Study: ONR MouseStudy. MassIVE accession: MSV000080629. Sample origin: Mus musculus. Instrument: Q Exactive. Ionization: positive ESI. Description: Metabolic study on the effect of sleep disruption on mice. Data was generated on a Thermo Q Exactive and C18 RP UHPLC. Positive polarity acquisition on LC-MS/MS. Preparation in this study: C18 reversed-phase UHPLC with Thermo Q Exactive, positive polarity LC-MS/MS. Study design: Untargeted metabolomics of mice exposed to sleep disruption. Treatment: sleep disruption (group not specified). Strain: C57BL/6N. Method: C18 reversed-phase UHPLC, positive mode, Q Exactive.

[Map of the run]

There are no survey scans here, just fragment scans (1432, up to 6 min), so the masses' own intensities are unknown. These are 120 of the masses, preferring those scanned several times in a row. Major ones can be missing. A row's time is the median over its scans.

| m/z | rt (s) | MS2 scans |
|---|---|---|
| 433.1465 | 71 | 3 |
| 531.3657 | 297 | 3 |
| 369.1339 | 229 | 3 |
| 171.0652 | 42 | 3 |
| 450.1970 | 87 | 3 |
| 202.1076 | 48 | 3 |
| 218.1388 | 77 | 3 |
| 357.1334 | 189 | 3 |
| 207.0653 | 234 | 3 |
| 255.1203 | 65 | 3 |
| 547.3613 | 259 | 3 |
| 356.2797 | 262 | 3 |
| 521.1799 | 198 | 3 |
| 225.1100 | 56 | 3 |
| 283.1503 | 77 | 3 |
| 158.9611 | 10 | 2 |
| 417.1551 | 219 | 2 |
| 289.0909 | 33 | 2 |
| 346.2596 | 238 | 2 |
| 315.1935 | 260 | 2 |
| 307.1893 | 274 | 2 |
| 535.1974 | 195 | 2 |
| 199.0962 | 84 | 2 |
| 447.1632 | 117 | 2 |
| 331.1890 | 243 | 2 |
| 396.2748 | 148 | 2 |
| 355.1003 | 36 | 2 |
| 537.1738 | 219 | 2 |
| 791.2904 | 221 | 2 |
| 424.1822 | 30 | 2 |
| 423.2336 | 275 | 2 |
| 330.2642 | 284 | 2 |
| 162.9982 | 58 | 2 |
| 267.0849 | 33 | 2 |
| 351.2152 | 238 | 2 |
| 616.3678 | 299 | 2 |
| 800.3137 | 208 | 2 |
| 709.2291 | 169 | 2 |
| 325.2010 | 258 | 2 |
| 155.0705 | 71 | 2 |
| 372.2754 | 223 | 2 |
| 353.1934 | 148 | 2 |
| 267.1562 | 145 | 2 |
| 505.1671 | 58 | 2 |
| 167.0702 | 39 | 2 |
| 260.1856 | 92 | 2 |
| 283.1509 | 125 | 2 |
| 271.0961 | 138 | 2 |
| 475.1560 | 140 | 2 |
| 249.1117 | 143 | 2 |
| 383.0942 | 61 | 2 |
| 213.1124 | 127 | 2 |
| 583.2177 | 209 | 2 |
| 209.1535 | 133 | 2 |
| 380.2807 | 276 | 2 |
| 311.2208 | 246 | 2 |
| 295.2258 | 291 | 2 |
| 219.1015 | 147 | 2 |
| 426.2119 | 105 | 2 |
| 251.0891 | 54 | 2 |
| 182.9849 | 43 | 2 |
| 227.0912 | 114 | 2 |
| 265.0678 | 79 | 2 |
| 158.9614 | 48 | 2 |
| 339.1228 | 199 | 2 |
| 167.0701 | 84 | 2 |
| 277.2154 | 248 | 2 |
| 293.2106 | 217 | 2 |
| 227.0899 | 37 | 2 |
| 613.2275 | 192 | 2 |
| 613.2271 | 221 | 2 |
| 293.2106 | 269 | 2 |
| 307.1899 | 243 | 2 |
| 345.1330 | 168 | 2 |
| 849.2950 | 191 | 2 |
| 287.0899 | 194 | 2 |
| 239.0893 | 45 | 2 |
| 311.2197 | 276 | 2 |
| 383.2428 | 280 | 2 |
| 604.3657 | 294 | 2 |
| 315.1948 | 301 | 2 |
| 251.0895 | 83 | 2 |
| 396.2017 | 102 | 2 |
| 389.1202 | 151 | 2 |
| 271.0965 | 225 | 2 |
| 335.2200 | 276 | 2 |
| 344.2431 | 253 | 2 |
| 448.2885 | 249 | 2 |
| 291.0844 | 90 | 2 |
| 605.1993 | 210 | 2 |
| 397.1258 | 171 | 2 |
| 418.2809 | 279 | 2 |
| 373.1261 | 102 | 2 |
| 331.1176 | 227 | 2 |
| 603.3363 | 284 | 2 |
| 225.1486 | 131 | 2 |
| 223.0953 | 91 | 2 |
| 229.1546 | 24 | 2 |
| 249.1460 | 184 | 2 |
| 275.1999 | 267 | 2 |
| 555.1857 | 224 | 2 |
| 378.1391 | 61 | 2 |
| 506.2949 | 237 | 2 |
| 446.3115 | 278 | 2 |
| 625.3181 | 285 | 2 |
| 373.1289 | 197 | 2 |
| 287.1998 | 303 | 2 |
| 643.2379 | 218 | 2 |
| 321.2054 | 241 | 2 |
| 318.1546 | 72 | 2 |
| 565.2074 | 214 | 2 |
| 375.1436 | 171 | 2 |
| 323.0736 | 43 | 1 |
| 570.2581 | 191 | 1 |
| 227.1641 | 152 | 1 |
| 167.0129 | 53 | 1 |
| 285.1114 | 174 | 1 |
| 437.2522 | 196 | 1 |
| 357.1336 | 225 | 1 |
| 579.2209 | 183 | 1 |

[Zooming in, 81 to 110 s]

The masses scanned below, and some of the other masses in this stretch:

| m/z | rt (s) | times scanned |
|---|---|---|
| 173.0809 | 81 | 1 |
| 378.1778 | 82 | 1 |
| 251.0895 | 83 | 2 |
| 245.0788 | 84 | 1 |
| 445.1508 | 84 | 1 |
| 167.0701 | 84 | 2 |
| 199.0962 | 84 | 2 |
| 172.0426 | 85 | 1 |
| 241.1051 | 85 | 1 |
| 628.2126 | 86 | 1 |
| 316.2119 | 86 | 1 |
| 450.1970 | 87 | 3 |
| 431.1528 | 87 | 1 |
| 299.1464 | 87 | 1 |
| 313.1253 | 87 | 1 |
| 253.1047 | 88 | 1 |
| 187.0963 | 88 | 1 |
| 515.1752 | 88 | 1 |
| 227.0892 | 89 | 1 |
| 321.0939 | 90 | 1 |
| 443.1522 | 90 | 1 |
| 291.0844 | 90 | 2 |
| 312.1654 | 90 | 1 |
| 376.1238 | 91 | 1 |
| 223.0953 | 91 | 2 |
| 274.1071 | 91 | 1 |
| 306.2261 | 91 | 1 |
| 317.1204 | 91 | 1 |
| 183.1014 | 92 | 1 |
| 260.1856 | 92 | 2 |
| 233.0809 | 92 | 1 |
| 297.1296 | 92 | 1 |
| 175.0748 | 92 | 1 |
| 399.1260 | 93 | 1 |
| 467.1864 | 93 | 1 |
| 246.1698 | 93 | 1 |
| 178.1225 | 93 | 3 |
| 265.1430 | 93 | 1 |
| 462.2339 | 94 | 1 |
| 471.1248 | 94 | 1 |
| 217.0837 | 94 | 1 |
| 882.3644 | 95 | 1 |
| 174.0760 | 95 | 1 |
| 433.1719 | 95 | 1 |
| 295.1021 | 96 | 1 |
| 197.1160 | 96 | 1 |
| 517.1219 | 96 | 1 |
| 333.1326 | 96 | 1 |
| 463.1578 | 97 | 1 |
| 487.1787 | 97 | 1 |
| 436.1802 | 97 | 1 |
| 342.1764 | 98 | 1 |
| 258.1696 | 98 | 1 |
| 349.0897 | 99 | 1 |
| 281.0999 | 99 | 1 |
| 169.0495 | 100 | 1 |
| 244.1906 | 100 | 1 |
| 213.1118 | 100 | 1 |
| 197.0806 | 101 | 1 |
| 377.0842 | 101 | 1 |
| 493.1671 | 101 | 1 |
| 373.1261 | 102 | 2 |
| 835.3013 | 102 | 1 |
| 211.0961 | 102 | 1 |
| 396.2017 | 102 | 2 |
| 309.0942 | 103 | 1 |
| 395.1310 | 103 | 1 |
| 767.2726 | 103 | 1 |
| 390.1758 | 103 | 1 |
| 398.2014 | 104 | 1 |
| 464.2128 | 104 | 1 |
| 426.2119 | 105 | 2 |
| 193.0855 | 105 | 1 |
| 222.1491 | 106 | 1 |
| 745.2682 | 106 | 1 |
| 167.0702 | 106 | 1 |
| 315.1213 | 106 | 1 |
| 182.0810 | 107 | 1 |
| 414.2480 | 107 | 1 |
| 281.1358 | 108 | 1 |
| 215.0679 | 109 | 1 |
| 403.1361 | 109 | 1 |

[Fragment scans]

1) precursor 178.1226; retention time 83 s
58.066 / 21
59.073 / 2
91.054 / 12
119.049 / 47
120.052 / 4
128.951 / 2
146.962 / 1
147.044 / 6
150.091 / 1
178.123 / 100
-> Composition C11H16NO+; not identified further. Estimated probability 1.00.
Structure candidates for C11H16NO [M]+, most likely first:
  (3-formylphenyl)methyl-trimethylazanium, C[N+](C)(C)Cc1cccc(C=O)c1: 34%
  (2-formylphenyl)methyl-trimethylazanium, C[N+](C)(C)Cc1ccccc1C=O: 27%
  trimethyl(phenacyl)azanium, C[N+](C)(C)CC(=O)c1ccccc1: 16%
  (4-formylphenyl)methyl-trimethylazanium, C[N+](C)(C)Cc1ccc(C=O)cc1: 4%
  none of these: 19%
Annotated peaks:
  58.066 C3H8N+ (loss of C8H8O)
  91.054 C7H7+ (loss of C4H9NO)
  119.049 C8H7O+ (loss of C3H9N)
  178.123 precursor

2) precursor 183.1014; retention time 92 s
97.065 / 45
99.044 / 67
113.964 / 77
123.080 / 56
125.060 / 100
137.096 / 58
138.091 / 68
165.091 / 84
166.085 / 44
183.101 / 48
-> Ion C10H15O3+, likely [M+H]+ of C10H14O3; structure open. Estimated probability 0.83.
Annotated peaks:
  97.065 C6H9O+ (loss of C4H6O2)
  99.044 C5H7O2+ (loss of C5H8O)
  123.080 C8H11O+ (loss of C2H4O2)
  125.060 C7H9O2+ (loss of C3H6O)
  137.096 C9H13O+ (loss of CH2O2)
  165.091 C10H13O2+ (loss of H2O)
  183.101 precursor

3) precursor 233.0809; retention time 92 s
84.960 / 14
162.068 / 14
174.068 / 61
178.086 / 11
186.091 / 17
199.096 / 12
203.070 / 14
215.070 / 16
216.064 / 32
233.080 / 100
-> Composition C13H13O4+; not identified further.

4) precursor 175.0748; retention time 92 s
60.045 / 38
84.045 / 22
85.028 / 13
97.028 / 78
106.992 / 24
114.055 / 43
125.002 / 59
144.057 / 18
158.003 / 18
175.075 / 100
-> Tentative composition C11H11O2+.

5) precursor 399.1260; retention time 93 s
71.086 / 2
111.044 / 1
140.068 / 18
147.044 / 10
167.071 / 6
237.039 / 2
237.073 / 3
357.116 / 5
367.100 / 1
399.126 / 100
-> Neutral losses: C2H2O to 357.116, C6H10O5 to 237.073. Low-mass fragments fit 71.086 C5H11+. No formula scored well. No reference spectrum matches.

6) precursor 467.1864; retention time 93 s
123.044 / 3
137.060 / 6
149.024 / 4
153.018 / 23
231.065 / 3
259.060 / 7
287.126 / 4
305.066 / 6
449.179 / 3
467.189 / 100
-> Ion C21H32NaO10+, likely [M+Na]+ of C21H32O10; structure open. Estimated probability 0.79.
Annotated peaks:
  123.044 C7H7O2+
  137.060 C8H9O2+
  149.024 C8H5O3+
  153.018 C7H5O4+
  231.065 C13H11O4+
  287.126 C15H20NaO4+ (loss of C6H12O6)
  449.179 C21H30NaO9+ (loss of H2O)
  467.189 precursor

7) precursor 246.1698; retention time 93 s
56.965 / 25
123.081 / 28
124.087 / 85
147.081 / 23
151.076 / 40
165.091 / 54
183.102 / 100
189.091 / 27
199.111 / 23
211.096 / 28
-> Composition C12H24NO4+; not identified further. Estimated probability 0.96.
Annotated peaks:
  123.081 C8H11O+
  147.081 C10H11O+
  151.076 C9H11O2+
  165.091 C10H13O2+
  183.102 C10H15O3+

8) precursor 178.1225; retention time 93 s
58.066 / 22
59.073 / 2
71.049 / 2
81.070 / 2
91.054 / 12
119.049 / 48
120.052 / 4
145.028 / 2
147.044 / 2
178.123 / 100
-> Composition C11H16NO+; not identified further. Estimated probability 1.00.
Structure candidates for C11H16NO [M]+, most likely first:
  (3-formylphenyl)methyl-trimethylazanium, C[N+](C)(C)Cc1cccc(C=O)c1: 34%
  (2-formylphenyl)methyl-trimethylazanium, C[N+](C)(C)Cc1ccccc1C=O: 27%
  trimethyl(phenacyl)azanium, C[N+](C)(C)CC(=O)c1ccccc1: 16%
  (4-formylphenyl)methyl-trimethylazanium, C[N+](C)(C)Cc1ccc(C=O)cc1: 4%
  none of these: 19%
Annotated peaks:
  58.066 C3H8N+ (loss of C8H8O)
  71.049 C4H7O+ (loss of C7H9N)
  81.070 C6H9+ (loss of C5H7NO)
  91.054 C7H7+ (loss of C4H9NO)
  119.049 C8H7O+ (loss of C3H9N)
  178.123 precursor

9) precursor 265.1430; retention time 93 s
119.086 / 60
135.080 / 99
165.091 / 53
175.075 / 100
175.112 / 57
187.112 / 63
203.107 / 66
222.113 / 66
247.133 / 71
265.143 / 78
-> Composition C15H21O4+; not identified further. Estimated probability 1.00.
Annotated peaks:
  119.086 C9H11+ (loss of C6H10O4)
  135.080 C9H11O+ (loss of C6H10O3)
  165.091 C10H13O2+ (loss of C5H8O2)
  175.075 C11H11O2+ (loss of C4H10O2)
  175.112 C12H15O+ (loss of C3H6O3)
  187.112 C13H15O+ (loss of C2H6O3)
  203.107 C13H15O2+ (loss of C2H6O2)
  247.133 C15H19O3+ (loss of H2O)
  265.143 precursor

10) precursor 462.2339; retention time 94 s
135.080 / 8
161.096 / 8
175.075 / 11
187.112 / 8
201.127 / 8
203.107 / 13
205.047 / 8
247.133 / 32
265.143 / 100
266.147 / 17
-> Ion C21H36NO10+, likely [M+NH4]+ of C21H32O10; structure open. Estimated probability 0.99.
Structure candidates for C21H32O10 [M+NH4]+, most likely first:
  dihydrophaseic acid 4-O-glucoside, CC(C=CC1(O)C2(C)COC1(C)CC(OC1OC(CO)C(O)C(O)C1O)C2)=CC(=O)O: 28%
  CC1C2(OC3OC(CO)C(O)C(O)C3O)CC34CC(=O)OC3(CC(O)C4C)C1(C)CO2: 5%
  none of these: 67%
Annotated peaks:
  135.080 C9H11O+
  161.096 C11H13O+
  175.075 C11H11O2+
  187.112 C13H15O+
  201.127 C14H17O+
  203.107 C13H15O2+
  247.133 C15H19O3+
  265.143 C15H21O4+ (loss of C6H15NO6)

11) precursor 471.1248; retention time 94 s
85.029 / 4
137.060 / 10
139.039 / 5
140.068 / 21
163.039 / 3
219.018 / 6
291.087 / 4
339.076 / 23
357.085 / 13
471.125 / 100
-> Tentative composition C22H24NaO10+. This scan alone may not settle the call.

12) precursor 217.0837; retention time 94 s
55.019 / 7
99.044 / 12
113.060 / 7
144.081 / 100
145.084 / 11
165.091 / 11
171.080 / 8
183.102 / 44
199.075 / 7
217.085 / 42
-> Low-mass fragments fit 144.081 C10H10N+, 113.060 C6H9O2+, 99.044 C5H7O2+. No formula scored well. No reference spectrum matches.

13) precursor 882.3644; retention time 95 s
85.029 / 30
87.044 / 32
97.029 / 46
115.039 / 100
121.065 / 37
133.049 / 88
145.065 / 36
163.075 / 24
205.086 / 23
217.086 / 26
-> Tentative composition C38H60NO22+. Another ion of the same compound would help confirm this. Estimated probability 0.73.
Annotated peaks:
  85.029 C4H5O2+
  87.044 C4H7O2+
  97.029 C5H5O2+
  115.039 C5H7O3+
  121.065 C8H9O+
  133.049 C5H9O4+
  145.065 C10H9O+
  163.075 C10H11O2+
  205.086 C12H13O3+
  217.086 C13H13O3+

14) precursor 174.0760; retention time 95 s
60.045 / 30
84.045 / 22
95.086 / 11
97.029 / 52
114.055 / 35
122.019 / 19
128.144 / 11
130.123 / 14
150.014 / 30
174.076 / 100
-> Ion C7H12NO4+, likely [M+H]+ of C7H11NO4; structure open. Estimated probability 0.79.
Annotated peaks:
  60.045 C2H6NO+ (loss of C5H6O3)
  84.045 C4H6NO+ (loss of C3H6O3)
  97.029 C5H5O2+ (loss of C2H7NO2)
  114.055 C5H8NO2+ (loss of C2H4O2)
  174.076 precursor

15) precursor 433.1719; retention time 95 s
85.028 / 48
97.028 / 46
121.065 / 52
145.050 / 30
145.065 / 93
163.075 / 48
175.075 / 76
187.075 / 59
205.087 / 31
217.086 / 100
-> Composition C19H29O11+; not identified further. Estimated probability 0.96.
Annotated peaks:
  85.028 C4H5O2+
  97.028 C5H5O2+
  121.065 C8H9O+
  145.050 C6H9O4+
  145.065 C10H9O+
  163.075 C10H11O2+
  175.075 C11H11O2+
  187.075 C12H11O2+
  205.087 C12H13O3+
  217.086 C13H13O3+

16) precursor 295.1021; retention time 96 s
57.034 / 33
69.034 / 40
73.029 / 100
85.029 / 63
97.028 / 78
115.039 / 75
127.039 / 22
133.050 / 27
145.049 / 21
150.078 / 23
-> Composition C11H19O9+; not identified further. Estimated probability 1.00.
Structure candidates for C11H20O10 [M+H-H2O]+, most likely first:
  Vicianose, OC1COC(OCC2OC(O)C(O)C(O)C2O)C(O)C1O: 15%
  O=CC(O)C(O)C(O)COC1OC(CO)C(O)C(O)C1O: 3%
  none of these: 82%
Annotated peaks:
  57.034 C3H5O+
  69.034 C4H5O+
  73.029 C3H5O2+
  85.029 C4H5O2+
  97.028 C5H5O2+ (loss of C6H14O7)
  115.039 C5H7O3+ (loss of C6H12O6)
  127.039 C6H7O3+ (loss of C5H12O6)
  133.050 C5H9O4+ (loss of C6H10O5)
  145.049 C6H9O4+ (loss of C5H10O5)

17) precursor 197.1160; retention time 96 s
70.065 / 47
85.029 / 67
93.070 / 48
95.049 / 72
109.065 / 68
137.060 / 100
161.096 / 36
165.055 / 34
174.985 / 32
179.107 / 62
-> Neutral losses: H2O to 179.107, 2 H2O to 161.096. Low-mass fragments fit 109.065 C7H9O+, 95.049 C6H7O+, 93.070 C7H9+, 85.029 C4H5O2+. No formula scored well. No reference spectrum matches.

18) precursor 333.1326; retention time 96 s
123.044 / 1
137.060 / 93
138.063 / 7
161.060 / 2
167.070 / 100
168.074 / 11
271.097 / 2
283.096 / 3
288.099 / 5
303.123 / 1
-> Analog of Epiafzelechin Trimethyl Ether (COc1ccc(C2Oc3cc(OC)cc(OC)c3CC2O)cc1); mass difference +15.9949, +O. That gives C18H20O6 ([M+H]+). Most simply an extra oxygen (hydroxylated or oxidized form), position undetermined. The formula is firmer than the structure.
Annotated peaks:
  123.044 C7H7O2+
  137.060 C8H9O2+ (loss of C10H12O4)
  161.060 C10H9O2+ (loss of C8H12O4)
  167.070 C9H11O3+ (loss of C9H10O3)

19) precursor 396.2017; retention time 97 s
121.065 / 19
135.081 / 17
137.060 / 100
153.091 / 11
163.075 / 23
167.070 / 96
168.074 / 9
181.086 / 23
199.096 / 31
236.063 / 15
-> Ion C20H30NO7+, likely [M+NH4]+ of C20H26O7; structure open. Estimated probability 0.98.
Annotated peaks:
  121.065 C8H9O+
  135.081 C9H11O+
  137.060 C8H9O2+
  153.091 C9H13O2+
  163.075 C10H11O2+
  167.070 C9H11O3+
  181.086 C10H13O3+
  199.096 C10H15O4+ (loss of C10H15NO3)

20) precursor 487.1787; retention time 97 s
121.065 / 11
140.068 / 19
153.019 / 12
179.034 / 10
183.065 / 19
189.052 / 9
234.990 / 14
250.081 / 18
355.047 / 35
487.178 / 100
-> No formula scored well. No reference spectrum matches.

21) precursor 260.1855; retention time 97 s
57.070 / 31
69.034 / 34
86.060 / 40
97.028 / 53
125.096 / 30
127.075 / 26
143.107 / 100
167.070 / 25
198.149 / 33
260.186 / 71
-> Composition C13H26NO4+; not identified further. Estimated probability 0.95.
Annotated peaks:
  57.070 C4H9+
  69.034 C4H5O+ (loss of C9H21NO3)
  86.060 C4H8NO+ (loss of C9H18O3)
  97.028 C5H5O2+
  125.096 C8H13O+ (loss of C5H13NO3)
  127.075 C7H11O2+ (loss of C6H15NO2)
  143.107 C8H15O2+ (loss of C5H11NO2)
  198.149 C11H20NO2+ (loss of C2H6O2)
  260.186 precursor

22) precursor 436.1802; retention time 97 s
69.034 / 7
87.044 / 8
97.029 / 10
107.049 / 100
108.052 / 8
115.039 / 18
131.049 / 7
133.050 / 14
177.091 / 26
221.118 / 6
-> Ion C18H30NO11+, likely [M+NH4]+ of C18H26O11; structure open. Estimated probability 0.96.
Structure candidates for C18H26O11 [M+NH4]+, most likely first:
  OCc1ccccc1OC1OC(COC2OCC(O)(CO)C2O)C(O)C(O)C1O: 7%
  OCc1ccc(OC2OC(COC3OCC(O)(CO)C3O)C(O)C(O)C2O)cc1: 7%
  OCC1(O)COC(OCC2OC(OCc3ccc(O)cc3)C(O)C(O)C2O)C1O: 6%
  OCC1OC(OCc2ccc(O)cc2)C(O)C(O)C1(O)C1OCC(O)(CO)C1O: 4%
  none of these: 76%
Annotated peaks:
  69.034 C4H5O+
  87.044 C4H7O2+
  97.029 C5H5O2+
  107.049 C7H7O+
  115.039 C5H7O3+
  131.049 C9H7O+
  133.050 C5H9O4+
  177.091 C11H13O2+
  221.118 C13H17O3+

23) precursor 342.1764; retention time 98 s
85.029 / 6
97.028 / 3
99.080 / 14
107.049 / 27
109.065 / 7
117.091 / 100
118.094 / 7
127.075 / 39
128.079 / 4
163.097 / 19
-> Ion C13H28NO9+, likely [M+NH4]+ of C13H24O9; structure open. Estimated probability 0.96. Class: Fatty Acyls.
Annotated peaks:
  85.029 C4H5O2+
  99.080 C6H11O+
  107.049 C7H7O+
  109.065 C7H9O+
  117.091 C6H13O2+
  127.075 C7H11O2+
  163.097 C7H15O4+ (loss of C6H13NO5)

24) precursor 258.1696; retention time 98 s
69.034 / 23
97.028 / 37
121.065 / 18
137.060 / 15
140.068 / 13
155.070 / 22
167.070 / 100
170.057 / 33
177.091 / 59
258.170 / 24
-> Tentative composition C13H24NO4+. This spectrum alone may not be enough to confirm it. Estimated probability 0.72.
Annotated peaks:
  69.034 C4H5O+ (loss of C9H19NO3)
  97.028 C5H5O2+ (loss of C8H19NO2)
  121.065 C8H9O+
  137.060 C8H9O2+
  155.070 C8H11O3+ (loss of C5H13NO)
  170.057 C8H10O4+•
  177.091 C11H13O2+
  258.170 precursor

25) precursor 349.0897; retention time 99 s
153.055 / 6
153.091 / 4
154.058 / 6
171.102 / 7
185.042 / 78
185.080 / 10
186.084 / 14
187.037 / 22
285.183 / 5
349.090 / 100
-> Ion C15H18NaO8+, likely [M+Na]+ of C15H18O8; structure open. Estimated probability 0.94.
Structure candidates for C15H18O8 [M+Na]+, most likely first:
  O=C(C=Cc1ccccc1O)OC1OC(CO)C(O)C(O)C1O: 8%
  O=C(O)C=Cc1ccccc1OC1OC(CO)C(O)C(O)C1O: 5%
  O=C(O)C=Cc1ccc(OC2OC(CO)C(O)C(O)C2O)cc1: 5%
  Coumaroyl Hexoside, O=C(C=Cc1ccc(O)cc1)OC1OC(CO)C(O)C(O)C1O: 5%
  none of these: 77%
Annotated peaks:
  153.055 C8H9O3+ (loss of C7H9NaO5)
  153.091 C9H13O2+ (loss of C6H5NaO6)
  171.102 C9H15O3+ (loss of C6H3NaO5)
  185.042 C6H10NaO5+ (loss of C9H8O3)
  187.037 C9H8NaO3+ (loss of C6H10O5)
  349.090 precursor

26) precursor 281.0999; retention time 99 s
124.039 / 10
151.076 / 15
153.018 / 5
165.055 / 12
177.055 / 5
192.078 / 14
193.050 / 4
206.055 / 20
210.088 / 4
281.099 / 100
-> Ion C12H18NaO6+, likely [M+Na]+ of C12H18O6; structure open. This scan alone may not settle the call. Estimated probability 0.91.
Annotated peaks:
  151.076 C9H11O2+ (loss of C3H7NaO4)
  153.018 C7H5O4+
  165.055 C9H9O3+
  177.055 C10H9O3+
  192.078 C11H12O3+•
  193.050 C10H9O4+
  206.055 C9H11NaO4+•
  210.088 C11H14O4+•
  281.099 precursor

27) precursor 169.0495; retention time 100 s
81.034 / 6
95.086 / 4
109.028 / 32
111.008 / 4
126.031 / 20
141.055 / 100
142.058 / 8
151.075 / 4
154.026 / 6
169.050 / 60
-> Composition C8H9O4+; not identified further. Estimated probability 1.00.
Annotated peaks:
  81.034 C5H5O+ (loss of C3H4O3)
  109.028 C6H5O2+ (loss of C2H4O2)
  126.031 C6H6O3+•
  141.055 C7H9O3+ (loss of CO)
  169.050 precursor

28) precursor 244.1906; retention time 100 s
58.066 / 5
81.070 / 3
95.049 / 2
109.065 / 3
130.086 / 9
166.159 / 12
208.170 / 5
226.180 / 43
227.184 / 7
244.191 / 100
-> Ion C13H26NO3+, likely [M+H]+ of C13H25NO3; structure open. Estimated probability 0.85.
Annotated peaks:
  58.066 C3H8N+ (loss of C10H18O3)
  81.070 C6H9+ (loss of C7H17NO3)
  95.049 C6H7O+
  109.065 C7H9O+
  130.086 C6H12NO2+ (loss of C7H14O)
  166.159 C11H20N+ (loss of C2H6O3)
  208.170 C13H22NO+ (loss of 2 H2O)
  226.180 C13H24NO2+ (loss of H2O)
  244.191 precursor

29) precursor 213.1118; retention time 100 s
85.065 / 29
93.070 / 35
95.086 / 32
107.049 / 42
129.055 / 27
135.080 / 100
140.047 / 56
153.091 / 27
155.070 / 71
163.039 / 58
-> Ion C11H17O4+, likely [M+H]+ of C11H16O4; structure open. This scan alone may not settle the call. Estimated probability 0.71.
Annotated peaks:
  85.065 C5H9O+ (loss of C6H8O3)
  93.070 C7H9+ (loss of C4H8O4)
  95.086 C7H11+ (loss of C4H6O4)
  107.049 C7H7O+ (loss of C4H10O3)
  129.055 C6H9O3+ (loss of C5H8O)
  135.080 C9H11O+ (loss of C2H6O3)
  140.047 C7H8O3+•
  153.091 C9H13O2+ (loss of C2H4O2)
  155.070 C8H11O3+ (loss of C3H6O)

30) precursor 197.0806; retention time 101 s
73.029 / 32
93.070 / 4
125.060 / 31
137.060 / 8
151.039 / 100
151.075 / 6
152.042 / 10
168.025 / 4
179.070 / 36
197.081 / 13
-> [M+H]+ of C10H12O4; best candidate, uncertain: beta-Hydroxypropiovanillone, COc1cc(C(=O)CCO)ccc1O. Estimated probability 0.56. Class: Organooxygen compounds.
Structure candidates for C10H12O4 [M+H]+, most likely first:
  beta-Hydroxypropiovanillone, COc1cc(C(=O)CCO)ccc1O: 56%
  3-hydroxy-1-(3-hydroxy-4-methoxyphenyl)propan-1-one, COc1ccc(C(=O)CCO)cc1O: 3%
  none of these: 41%
Annotated peaks:
  73.029 C3H5O2+ (loss of C7H8O2)
  93.070 C7H9+ (loss of C3H4O4)
  125.060 C7H9O2+ (loss of C3H4O2)
  137.060 C8H9O2+ (loss of C2H4O2)
  151.039 C8H7O3+ (loss of C2H6O)
  151.075 C9H11O2+ (loss of CH2O2)
  179.070 C10H11O3+ (loss of H2O)
  197.081 precursor

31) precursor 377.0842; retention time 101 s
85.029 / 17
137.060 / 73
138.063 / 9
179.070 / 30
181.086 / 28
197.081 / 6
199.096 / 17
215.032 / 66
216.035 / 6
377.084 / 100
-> Ion C16H18NaO9+, likely [M+Na]+ of C16H18O9; structure open. Estimated probability 0.74.
Annotated peaks:
  85.029 C4H5O2+
  137.060 C8H9O2+
  179.070 C10H11O3+ (loss of C6H7NaO6)
  181.086 C10H13O3+ (loss of C6H5NaO6)
  197.081 C10H13O4+ (loss of C6H5NaO5)
  199.096 C10H15O4+ (loss of C6H3NaO5)
  215.032 C10H8NaO4+ (loss of C6H10O5)
  377.084 precursor

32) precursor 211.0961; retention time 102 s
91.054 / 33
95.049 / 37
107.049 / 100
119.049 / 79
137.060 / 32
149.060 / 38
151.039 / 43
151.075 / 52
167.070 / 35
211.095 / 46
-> Composition C11H15O4+; not identified further. Estimated probability 1.00.
Annotated peaks:
  91.054 C7H7+ (loss of C4H8O4)
  95.049 C6H7O+ (loss of C5H8O3)
  107.049 C7H7O+ (loss of C4H8O3)
  119.049 C8H7O+ (loss of C3H8O3)
  137.060 C8H9O2+ (loss of C3H6O2)
  149.060 C9H9O2+ (loss of C2H6O2)
  151.039 C8H7O3+ (loss of C3H8O)
  151.075 C9H11O2+ (loss of C2H4O2)
  167.070 C9H11O3+ (loss of C2H4O)
  211.095 precursor

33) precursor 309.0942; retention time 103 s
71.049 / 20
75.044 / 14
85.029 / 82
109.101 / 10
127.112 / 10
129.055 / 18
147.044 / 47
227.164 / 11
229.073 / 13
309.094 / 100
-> Ion C13H18NaO7+, likely [M+Na]+ of C13H18O7; structure open. Estimated probability 0.94.
Annotated peaks:
  71.049 C4H7O+
  75.044 C3H7O2+
  85.029 C4H5O2+
  109.101 C8H13+ (loss of C5H5NaO7)
  127.112 C8H15O+ (loss of C5H3NaO6)
  129.055 C6H9O3+ (loss of C7H9NaO4)
  147.044 C9H7O2+
  309.094 precursor

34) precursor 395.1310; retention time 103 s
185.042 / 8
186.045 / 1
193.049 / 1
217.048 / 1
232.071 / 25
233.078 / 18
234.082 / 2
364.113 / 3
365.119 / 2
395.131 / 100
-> Syringin, C17H24O9, [M+Na]+, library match (level 2). SMILES COc1cc(C=CCO)cc(OC)c1OC1OC(CO)C(O)C(O)C1O Isomers are not excluded.
Annotated peaks:
  185.042 C6H10NaO5+
  217.048 C10H10NaO4+ (loss of C7H14O5)
  232.071 C11H13NaO4+•
  233.078 C11H14NaO4+ (loss of C6H10O5)
  364.113 C16H21NaO8+•
  395.131 precursor

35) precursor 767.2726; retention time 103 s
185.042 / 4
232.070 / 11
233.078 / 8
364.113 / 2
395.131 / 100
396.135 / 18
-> Comes out with scan 34, and the two masses fit one molecule, C17H24O9, as [M+Na]+ there and [2M+Na]+ here. So this ion is probably C34H48NaO18+.
Annotated peaks:
  185.042 C6H10NaO5+
  232.070 C11H13NaO4+•
  233.078 C11H14NaO4+
  395.131 C17H24NaO9+

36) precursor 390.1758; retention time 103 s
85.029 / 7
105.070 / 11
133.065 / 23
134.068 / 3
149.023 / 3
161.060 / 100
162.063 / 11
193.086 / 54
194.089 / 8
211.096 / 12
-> Elutes with scan 34, and together they fit one molecule, C17H24O9, as [M+Na]+ there and [M+NH4]+ here. [M+NH4]+, C17H24O9, OCC1OC(Oc2c(OC)cc(C=CCO)cc2OC)C(O)C(O)C1O, Syringin [level 2] A positional isomer or stereoisomer could give the same spectrum.
Annotated peaks:
  85.029 C4H5O2+
  105.070 C8H9+
  133.065 C9H9O+
  161.060 C10H9O2+
  193.086 C11H13O3+ (loss of C6H15NO6)
  211.096 C11H15O4+ (loss of C6H13NO5)

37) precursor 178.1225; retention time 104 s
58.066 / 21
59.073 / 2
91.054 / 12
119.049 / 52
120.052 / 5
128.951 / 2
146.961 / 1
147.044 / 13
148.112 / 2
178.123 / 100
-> Composition C11H16NO+; not identified further. Estimated probability 1.00.
Structure candidates for C11H16NO [M]+, most likely first:
  (3-formylphenyl)methyl-trimethylazanium, C[N+](C)(C)Cc1cccc(C=O)c1: 18%
  (2-formylphenyl)methyl-trimethylazanium, C[N+](C)(C)Cc1ccccc1C=O: 18%
  trimethyl(phenacyl)azanium, C[N+](C)(C)CC(=O)c1ccccc1: 16%
  (4-formylphenyl)methyl-trimethylazanium, C[N+](C)(C)Cc1ccc(C=O)cc1: 4%
  none of these: 44%
Annotated peaks:
  58.066 C3H8N+ (loss of C8H8O)
  91.054 C7H7+ (loss of C4H9NO)
  119.049 C8H7O+ (loss of C3H9N)
  178.123 precursor

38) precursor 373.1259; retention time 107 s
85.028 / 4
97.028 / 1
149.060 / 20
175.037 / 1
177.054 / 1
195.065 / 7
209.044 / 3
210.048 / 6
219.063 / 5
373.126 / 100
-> Tentative composition C18H22NaO7+. Another ion of the same compound would help confirm this. Estimated probability 0.60.
Annotated peaks:
  85.028 C4H5O2+
  97.028 C5H5O2+
  149.060 C9H9O2+
  175.037 C8H8NaO3+ (loss of C10H14O4)
  177.054 C10H9O3+ (loss of C8H13NaO4)
  195.065 C10H11O4+ (loss of C8H11NaO3)
  209.044 C10H9O5+ (loss of C8H13NaO2)
  219.063 C10H12NaO4+ (loss of C8H10O3)
  373.126 precursor

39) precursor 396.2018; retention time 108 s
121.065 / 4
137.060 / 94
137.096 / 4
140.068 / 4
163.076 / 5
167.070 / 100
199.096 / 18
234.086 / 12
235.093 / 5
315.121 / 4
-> Ion C20H30NO7+, likely [M+NH4]+ of C20H26O7; structure open. Estimated probability 0.98.
Annotated peaks:
  121.065 C8H9O+
  137.060 C8H9O2+
  163.076 C10H11O2+
  167.070 C9H11O3+
  199.096 C10H15O4+ (loss of C10H15NO3)
  315.121 C18H19O5+

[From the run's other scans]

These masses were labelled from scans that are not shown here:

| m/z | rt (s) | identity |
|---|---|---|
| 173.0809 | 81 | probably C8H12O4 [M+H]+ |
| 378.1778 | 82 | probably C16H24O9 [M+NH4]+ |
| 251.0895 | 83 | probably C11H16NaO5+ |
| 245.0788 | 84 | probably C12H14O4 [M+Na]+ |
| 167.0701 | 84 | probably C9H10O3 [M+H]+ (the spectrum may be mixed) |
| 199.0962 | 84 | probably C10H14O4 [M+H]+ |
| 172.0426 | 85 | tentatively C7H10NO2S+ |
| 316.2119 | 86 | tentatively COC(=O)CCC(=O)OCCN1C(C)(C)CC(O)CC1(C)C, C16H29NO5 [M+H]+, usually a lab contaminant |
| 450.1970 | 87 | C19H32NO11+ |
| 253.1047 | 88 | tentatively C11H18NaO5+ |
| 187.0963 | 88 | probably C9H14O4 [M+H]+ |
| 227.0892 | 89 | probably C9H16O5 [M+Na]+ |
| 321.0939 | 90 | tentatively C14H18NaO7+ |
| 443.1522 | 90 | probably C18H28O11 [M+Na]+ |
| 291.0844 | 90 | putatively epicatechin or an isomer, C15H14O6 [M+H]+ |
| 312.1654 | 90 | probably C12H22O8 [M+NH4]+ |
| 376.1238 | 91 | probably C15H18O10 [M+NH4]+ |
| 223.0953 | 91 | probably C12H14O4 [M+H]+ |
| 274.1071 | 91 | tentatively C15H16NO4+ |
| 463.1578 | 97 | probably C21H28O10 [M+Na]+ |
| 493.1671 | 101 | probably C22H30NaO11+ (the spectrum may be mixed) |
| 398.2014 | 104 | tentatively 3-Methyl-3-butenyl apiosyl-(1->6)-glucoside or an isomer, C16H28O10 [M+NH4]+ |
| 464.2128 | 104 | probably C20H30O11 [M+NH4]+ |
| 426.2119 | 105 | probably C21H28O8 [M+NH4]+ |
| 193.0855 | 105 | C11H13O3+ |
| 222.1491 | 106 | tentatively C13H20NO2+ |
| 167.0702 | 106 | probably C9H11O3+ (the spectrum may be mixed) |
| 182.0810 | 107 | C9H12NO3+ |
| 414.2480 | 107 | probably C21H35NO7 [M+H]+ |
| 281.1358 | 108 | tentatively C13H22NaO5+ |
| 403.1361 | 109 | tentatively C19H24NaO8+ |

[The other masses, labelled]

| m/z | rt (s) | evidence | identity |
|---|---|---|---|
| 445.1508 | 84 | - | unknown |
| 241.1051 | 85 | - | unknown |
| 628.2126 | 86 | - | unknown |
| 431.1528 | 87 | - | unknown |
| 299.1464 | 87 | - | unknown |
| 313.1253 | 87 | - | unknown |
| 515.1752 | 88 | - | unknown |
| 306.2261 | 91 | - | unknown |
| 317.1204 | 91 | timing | probably [M+Na]+ of the molecule that gives 312.1654 (C12H22O8) |
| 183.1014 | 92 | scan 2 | probably C10H14O3 [M+H]+ |
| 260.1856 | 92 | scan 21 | C13H26NO4+ |
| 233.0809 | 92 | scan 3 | probably C13H13O4+ |
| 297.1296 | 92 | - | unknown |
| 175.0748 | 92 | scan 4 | tentatively C11H11O2+ |
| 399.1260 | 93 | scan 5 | unknown |
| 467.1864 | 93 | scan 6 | probably C21H32O10 [M+Na]+ |
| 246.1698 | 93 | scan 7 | C12H24NO4+ |
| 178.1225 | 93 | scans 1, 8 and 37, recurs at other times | C11H16NO+ (perhaps background, or a peak's tail) |
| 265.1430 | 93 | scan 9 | C15H21O4+ |
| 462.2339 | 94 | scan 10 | probably C21H32O10 [M+NH4]+ |
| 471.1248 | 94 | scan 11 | tentatively C22H24NaO10+ |
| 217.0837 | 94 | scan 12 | unknown |
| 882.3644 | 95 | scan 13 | tentatively C38H60NO22+ |
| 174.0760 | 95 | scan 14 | probably C7H11NO4 [M+H]+ |
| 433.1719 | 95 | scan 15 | C19H29O11+ |
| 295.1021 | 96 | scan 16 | C11H19O9+ |
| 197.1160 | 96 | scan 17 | unknown |
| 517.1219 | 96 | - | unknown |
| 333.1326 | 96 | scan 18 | probably C18H20O6 [M+H]+ |
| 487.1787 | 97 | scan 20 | unknown |
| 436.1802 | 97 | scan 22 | probably C18H26O11 [M+NH4]+ |
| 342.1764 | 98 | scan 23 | probably C13H24O9 [M+NH4]+ |
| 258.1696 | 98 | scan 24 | tentatively C13H24NO4+ |
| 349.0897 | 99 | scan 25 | probably C15H18O8 [M+Na]+ |
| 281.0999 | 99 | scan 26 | probably C12H18O6 [M+Na]+ |
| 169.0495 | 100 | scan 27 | C8H9O4+ |
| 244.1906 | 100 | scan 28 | probably C13H25NO3 [M+H]+ |
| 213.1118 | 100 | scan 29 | probably C11H16O4 [M+H]+ |
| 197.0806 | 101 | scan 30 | tentatively beta-Hydroxypropiovanillone, C10H12O4 [M+H]+ |
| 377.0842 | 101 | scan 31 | probably C16H18O9 [M+Na]+ |
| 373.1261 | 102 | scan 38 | tentatively C18H22NaO7+ |
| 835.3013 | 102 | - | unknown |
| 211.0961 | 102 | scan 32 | C11H15O4+ |
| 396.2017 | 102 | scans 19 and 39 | probably C20H26O7 [M+NH4]+ |
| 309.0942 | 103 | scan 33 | probably C13H18O7 [M+Na]+ |
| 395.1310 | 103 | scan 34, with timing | probably [M+Na]+ of the molecule that gives 390.1758 (putatively Syringin or an isomer) |
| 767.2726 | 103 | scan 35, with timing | probably [2M+Na]+ of the molecule that gives 390.1758 (putatively Syringin or an isomer) |
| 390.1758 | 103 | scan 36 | putatively Syringin or an isomer, C17H24O9 [M+NH4]+ |
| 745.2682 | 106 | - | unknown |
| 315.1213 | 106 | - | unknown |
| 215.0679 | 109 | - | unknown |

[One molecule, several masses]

- At 90 s, 2 masses probably come from one molecule, C12H22O8: 312.1654 [M+NH4]+ and 317.1204 [M+Na]+.
- At 103 s, 3 masses probably come from one molecule, putatively Syringin or an isomer (C17H24O9): 390.1758 [M+NH4]+, 395.1310 [M+Na]+ and 767.2726 [2M+Na]+.